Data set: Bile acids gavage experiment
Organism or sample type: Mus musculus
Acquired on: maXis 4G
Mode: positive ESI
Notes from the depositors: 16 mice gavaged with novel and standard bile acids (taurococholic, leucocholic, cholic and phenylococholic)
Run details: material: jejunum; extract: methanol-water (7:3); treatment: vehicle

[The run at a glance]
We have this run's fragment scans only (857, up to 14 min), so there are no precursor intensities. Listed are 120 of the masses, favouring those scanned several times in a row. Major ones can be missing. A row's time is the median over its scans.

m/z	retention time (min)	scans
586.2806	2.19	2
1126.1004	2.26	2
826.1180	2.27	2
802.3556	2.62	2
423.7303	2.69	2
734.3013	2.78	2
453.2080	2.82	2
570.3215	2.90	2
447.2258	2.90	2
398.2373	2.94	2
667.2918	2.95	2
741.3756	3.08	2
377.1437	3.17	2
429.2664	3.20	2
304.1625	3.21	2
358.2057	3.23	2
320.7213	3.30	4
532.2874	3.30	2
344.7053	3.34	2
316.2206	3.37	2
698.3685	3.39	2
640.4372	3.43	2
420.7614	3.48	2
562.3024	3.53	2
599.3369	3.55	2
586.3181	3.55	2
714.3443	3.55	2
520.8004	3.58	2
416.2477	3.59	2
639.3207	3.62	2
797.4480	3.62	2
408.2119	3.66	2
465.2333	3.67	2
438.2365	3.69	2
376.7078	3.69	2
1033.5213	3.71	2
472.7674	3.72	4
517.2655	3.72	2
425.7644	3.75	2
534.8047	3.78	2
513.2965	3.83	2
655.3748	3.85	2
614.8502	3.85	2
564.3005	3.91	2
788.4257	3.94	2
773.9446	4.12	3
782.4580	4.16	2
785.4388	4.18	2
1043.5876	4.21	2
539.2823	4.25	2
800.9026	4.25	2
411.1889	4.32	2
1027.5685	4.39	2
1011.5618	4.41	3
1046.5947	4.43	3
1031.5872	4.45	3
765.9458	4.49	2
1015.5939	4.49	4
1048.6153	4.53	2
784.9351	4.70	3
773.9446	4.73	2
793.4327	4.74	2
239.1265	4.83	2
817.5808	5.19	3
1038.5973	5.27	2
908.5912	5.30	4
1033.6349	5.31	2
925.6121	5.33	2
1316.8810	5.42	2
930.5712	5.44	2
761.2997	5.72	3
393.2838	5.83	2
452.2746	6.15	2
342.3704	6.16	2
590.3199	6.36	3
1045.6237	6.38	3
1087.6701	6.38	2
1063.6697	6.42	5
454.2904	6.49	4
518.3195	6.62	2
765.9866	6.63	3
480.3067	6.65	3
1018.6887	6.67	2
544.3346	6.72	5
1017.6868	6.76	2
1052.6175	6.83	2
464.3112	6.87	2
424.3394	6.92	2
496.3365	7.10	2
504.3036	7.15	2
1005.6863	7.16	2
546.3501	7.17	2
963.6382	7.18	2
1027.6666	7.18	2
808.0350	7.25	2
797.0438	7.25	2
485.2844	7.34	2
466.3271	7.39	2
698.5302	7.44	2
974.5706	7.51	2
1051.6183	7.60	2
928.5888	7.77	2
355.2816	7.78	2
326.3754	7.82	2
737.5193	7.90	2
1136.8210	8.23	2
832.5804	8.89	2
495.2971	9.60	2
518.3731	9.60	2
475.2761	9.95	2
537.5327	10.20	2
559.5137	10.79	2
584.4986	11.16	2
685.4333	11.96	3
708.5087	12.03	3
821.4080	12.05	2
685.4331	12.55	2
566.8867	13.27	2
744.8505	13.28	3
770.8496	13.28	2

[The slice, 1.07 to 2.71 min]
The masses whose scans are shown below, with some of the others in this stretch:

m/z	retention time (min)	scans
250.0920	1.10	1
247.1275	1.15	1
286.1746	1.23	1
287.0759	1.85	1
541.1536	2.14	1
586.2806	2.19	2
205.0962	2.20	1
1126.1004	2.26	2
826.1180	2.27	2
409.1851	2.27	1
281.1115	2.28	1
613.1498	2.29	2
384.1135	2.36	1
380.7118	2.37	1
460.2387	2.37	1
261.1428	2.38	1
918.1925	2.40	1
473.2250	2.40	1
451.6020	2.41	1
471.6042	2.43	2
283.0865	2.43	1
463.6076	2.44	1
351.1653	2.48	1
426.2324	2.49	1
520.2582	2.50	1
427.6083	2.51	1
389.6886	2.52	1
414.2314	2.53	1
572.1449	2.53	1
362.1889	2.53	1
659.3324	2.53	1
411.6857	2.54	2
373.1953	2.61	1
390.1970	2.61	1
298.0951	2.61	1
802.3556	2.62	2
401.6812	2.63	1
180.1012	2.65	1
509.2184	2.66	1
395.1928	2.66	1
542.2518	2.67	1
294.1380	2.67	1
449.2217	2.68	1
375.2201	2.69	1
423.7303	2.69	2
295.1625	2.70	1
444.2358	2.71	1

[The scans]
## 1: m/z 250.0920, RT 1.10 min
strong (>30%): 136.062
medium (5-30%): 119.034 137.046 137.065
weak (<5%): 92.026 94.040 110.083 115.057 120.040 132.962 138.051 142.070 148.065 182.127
Best ion formula, uncertain: C10H12N5O3+. This scan alone may not settle the call.
Chance of each structure for C10H11N5O3 [M+H]+: 7% Nc1ncnc2c1ncn2C1OC(CO)C2OC21 | 3% 3-(6-aminopurin-9-yl)-2-oxabicyclo[3.1.0]hexane-4,6-diol, Nc1ncnc2c1ncn2C1OC2C(O)C2C1O | 90% none of these

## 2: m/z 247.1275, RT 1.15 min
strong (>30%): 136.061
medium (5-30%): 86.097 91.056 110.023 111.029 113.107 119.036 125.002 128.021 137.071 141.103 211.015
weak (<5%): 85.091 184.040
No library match. Ranked ion formulas (unconfirmed): C10H19N2O5+, score 0.70. The first would be C10H18N2O5 as [M+H]+. Under C10H19N2O5+: fragments: 137.071 C7H9N2O+, 136.061 C4H10NO4+, 113.107 C6H13N2+, 111.029 C2H7O5+, 110.023 C5H4NO2+, 86.097 C5H12N+.

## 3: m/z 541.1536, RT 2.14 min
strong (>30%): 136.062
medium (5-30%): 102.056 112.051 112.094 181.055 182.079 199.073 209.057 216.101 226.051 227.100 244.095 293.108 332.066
Peaks explained: 226.051 C13H8NO3+, 136.062 C5H6N5+, 112.051 C4H6N3O+. Best ion formula, uncertain: C19H26N8O9P+.
Chance of each structure for C19H25N8O9P [M+H]+: 40% dCpdA, N=c1ccn(C2CC(OP(=O)(O)OCC3OC(n4cnc5c(N)ncnc54)CC3O)C(CO)O2)c(O)n1 | 5% dApdC, Nc1ccn(C2CC(O)C(COP(=O)(O)OC3CC(n4cnc5c(N)ncnc54)OC3CO)O2)c(=O)n1 | 55% none of these

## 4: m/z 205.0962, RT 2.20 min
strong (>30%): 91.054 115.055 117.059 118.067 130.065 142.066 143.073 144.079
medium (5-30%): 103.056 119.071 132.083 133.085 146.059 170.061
Composition C11H13N2O2+; not identified further. Likely class: Indoles and derivatives. This scan alone may not settle the call.

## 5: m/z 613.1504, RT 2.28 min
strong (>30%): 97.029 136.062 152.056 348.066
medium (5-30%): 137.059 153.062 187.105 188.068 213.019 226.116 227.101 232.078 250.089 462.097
Peaks explained: 152.056 C5H6N5O+, 136.062 C5H6N5+, 97.029 C5H5O2+. Ion C20H26N10O11P+, likely [M+H]+ of C20H25N10O11P; structure open. Likely class: Purine nucleotides.
Chance of each structure for C20H25N10O11P [M+H]+: 14% Nc1nc2c(ncn2C2OC(CO)C(OP(=O)(O)OCC3OC(n4cnc5c(N)ncnc54)C(O)C3O)C2O)c(=O)[nH]1 | 10% Nc1nc2c(ncn2C2OC(CO)C(O)C2OP(=O)(O)OCC2OC(n3cnc4c(N)ncnc43)C(O)C2O)c(=O)[nH]1 | 8% Nc1nc2c(ncn2C2OC(COP(=O)(O)OC3C(CO)OC(n4cnc5c(N)ncnc54)C3O)C(O)C2O)c(=O)[nH]1 | 68% none of these

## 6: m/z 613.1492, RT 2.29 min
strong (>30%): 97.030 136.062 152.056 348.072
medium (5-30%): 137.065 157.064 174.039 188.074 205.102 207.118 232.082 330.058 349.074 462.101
Ion C20H26N10O11P+, likely [M+H]+ of C20H25N10O11P; structure open. Likely class: Purine nucleotides.
Chance of each structure for C20H25N10O11P [M+H]+: 14% Nc1nc2c(ncn2C2OC(CO)C(OP(=O)(O)OCC3OC(n4cnc5c(N)ncnc54)C(O)C3O)C2O)c(=O)[nH]1 | 10% Nc1nc2c(ncn2C2OC(CO)C(O)C2OP(=O)(O)OCC2OC(n3cnc4c(N)ncnc43)C(O)C2O)c(=O)[nH]1 | 8% Nc1nc2c(ncn2C2OC(COP(=O)(O)OC3C(CO)OC(n4cnc5c(N)ncnc54)C3O)C(O)C2O)c(=O)[nH]1 | 68% none of these

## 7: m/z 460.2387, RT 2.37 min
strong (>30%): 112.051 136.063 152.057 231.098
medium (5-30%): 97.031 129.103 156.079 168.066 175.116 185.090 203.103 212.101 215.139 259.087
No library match. No formula scored well. Small ions: 168.066 C8H10NO3+, 129.103 C6H13N2O+.

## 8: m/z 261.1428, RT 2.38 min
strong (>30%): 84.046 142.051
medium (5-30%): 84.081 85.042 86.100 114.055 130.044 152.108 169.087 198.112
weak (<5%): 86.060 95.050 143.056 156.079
Composition C11H21N2O5+; not identified further. This scan alone may not settle the call.

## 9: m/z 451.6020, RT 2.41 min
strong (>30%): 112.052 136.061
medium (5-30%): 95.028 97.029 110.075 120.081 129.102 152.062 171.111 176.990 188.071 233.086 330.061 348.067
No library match. No formula scored well. Small ions: 120.081 C8H10N+.

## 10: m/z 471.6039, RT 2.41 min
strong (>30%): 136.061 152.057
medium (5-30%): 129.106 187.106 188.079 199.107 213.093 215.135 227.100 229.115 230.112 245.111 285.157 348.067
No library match. No formula scored well.

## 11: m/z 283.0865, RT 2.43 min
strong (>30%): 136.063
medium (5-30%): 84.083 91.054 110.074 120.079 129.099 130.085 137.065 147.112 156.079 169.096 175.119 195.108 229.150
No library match. No formula scored well. Small ions: 91.054 C7H7+.

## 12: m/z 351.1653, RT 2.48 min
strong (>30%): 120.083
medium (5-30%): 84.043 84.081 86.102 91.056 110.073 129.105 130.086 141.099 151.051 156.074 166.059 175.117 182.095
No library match. No formula scored well. Small ions: 84.081 C5H10N+.

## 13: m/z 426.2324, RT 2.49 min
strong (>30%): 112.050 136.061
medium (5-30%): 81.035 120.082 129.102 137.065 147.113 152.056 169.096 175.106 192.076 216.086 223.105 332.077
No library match. No formula scored well. Small ions: 147.113 C6H15N2O2+, 112.050 C4H6N3O+.

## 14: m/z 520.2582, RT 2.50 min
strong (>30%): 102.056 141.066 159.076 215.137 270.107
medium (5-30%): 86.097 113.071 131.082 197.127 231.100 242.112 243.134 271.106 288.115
Assigned product ions: 288.115 C6H18N5O8+, 243.134 C11H19N2O4+, 159.076 C6H11N2O3+, 141.066 C6H9N2O2+, 131.082 C5H11N2O2+, 86.097 C5H12N+. Ion C21H38N5O10+, likely [M+H]+ of C21H37N5O10; structure open.

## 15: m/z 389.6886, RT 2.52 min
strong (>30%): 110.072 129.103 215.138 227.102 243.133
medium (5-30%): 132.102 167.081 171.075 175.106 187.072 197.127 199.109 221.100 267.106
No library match. No formula scored well. Small ions: 132.102 C6H14NO2+.

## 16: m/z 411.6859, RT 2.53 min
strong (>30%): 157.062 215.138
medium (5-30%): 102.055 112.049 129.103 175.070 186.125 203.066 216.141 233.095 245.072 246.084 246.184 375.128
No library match. No formula scored well. Small ions: 129.103 C6H13N2O+, 102.055 C4H8NO2+.

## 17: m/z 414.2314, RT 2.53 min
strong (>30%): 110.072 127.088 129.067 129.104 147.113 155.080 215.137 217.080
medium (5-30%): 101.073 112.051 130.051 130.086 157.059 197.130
Best ion formula, uncertain: C18H32N5O6+. This scan alone may not settle the call.

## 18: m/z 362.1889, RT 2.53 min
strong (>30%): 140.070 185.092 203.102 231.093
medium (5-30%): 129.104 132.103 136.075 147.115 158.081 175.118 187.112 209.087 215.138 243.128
Composition C15H28N3O7+; not identified further. This scan alone may not settle the call.

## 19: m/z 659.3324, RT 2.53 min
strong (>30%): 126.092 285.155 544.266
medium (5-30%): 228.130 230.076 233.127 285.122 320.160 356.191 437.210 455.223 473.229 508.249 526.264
Best ion formula, uncertain: C27H47N8O11+. This spectrum alone may not be enough to confirm it.

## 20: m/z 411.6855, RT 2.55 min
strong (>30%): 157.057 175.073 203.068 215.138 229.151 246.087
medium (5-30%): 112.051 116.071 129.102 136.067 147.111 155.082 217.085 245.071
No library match. No formula scored well. Small ions: 116.071 C5H10NO2+.

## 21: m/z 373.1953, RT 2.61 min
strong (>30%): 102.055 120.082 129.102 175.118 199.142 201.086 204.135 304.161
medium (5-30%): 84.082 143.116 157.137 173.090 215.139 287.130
Best ion formula, uncertain: C17H29N2O7+. This ion alone may not settle the call.

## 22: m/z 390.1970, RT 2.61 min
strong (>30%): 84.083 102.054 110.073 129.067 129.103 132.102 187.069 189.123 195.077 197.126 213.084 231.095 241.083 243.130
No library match. No formula scored well. Small ions: 129.103 C6H13N2O+.

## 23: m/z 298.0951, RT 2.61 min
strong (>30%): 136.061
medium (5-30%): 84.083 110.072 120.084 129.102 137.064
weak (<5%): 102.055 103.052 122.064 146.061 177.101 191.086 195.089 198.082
Fragments: 136.061 C5H6N5+, 129.102 C6H13N2O+. Likely 5'-methylthioadenosine, CSCC1OC(n2cnc3c(N)ncnc32)C(O)C1O or a close isomer (C11H15N5O3S, [M+H]+).
Chance of each structure for C11H15N5O3S [M+H]+: 36% 5'-methylthioadenosine, CSCC1OC(n2cnc3c(N)ncnc32)C(O)C1O | 64% none of these

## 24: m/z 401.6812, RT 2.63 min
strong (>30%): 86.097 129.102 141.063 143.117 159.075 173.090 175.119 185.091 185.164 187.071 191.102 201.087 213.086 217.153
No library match. No formula scored well.

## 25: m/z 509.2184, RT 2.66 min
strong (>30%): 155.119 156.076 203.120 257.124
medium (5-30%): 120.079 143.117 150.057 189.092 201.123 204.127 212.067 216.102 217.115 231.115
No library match. No formula scored well.

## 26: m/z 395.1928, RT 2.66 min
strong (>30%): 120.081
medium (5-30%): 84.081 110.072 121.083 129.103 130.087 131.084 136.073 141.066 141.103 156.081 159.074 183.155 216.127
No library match. No formula scored well. Small ions: 156.081 C11H10N+, 141.103 C7H13N2O+, 130.087 C6H12NO2+, 129.103 C6H13N2O+, 120.081 C8H10N+.

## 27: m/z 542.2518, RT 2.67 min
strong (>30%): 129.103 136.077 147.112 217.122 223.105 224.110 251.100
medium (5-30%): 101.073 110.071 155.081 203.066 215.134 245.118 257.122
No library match. No formula scored well. Small ions: 110.071 C5H8N3+.

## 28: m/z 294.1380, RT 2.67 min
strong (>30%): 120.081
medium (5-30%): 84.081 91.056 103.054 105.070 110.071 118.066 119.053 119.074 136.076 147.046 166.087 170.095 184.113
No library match. No formula scored well. Small ions: 136.076 C8H10NO+, 120.081 C8H10N+, 110.071 C5H8N3+, 103.054 C8H7+, 84.081 C5H10N+.

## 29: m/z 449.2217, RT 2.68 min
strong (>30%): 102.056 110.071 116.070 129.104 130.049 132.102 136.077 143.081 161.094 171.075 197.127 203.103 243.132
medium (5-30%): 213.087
Ion C18H33N4O9+, likely [M+H]+ of C18H32N4O9; structure open. This scan alone may not settle the call.
Chance of each structure for C18H32N4O9 [M+H]+: 9% CC(C)CC(NC(=O)C(CCC(=O)O)NC(=O)C(NC(=O)C(N)CO)C(C)O)C(=O)O (in silico) | 4% CCC(C)C(NC(=O)C(CCC(=O)O)NC(=O)C(NC(=O)C(N)CO)C(C)O)C(=O)O (in silico) | 87% none of these

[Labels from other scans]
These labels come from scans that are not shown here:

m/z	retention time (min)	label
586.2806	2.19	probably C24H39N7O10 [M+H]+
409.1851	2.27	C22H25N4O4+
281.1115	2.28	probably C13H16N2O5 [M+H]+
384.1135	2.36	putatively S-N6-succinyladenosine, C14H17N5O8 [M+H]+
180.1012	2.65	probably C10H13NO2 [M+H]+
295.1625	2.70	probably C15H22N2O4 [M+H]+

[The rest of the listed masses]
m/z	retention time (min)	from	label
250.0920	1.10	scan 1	tentatively C10H12N5O3+
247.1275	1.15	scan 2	not assigned
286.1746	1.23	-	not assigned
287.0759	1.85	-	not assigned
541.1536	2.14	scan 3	tentatively C19H26N8O9P+
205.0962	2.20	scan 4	probably C11H13N2O2+
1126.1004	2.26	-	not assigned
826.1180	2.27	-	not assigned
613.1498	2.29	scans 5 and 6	probably C20H25N10O11P [M+H]+
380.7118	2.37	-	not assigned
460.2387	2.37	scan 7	not assigned
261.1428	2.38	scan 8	probably C11H21N2O5+
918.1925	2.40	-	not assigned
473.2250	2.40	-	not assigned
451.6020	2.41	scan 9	not assigned
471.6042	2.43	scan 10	not assigned
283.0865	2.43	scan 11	not assigned
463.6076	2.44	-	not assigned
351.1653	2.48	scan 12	not assigned
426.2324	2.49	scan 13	not assigned
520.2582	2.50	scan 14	probably C21H37N5O10 [M+H]+
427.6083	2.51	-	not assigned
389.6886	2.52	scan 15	not assigned
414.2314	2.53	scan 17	tentatively C18H32N5O6+
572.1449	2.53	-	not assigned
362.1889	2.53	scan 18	probably C15H28N3O7+
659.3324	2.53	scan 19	tentatively C27H47N8O11+
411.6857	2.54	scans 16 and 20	not assigned
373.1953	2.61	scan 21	tentatively C17H29N2O7+
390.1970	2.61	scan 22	not assigned
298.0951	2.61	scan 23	likely 5'-methylthioadenosine or an isomer, C11H15N5O3S [M+H]+
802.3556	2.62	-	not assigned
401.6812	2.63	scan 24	not assigned
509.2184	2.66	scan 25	not assigned
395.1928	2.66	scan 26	not assigned
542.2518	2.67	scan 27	not assigned
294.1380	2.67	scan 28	not assigned
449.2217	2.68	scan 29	probably C18H32N4O9 [M+H]+
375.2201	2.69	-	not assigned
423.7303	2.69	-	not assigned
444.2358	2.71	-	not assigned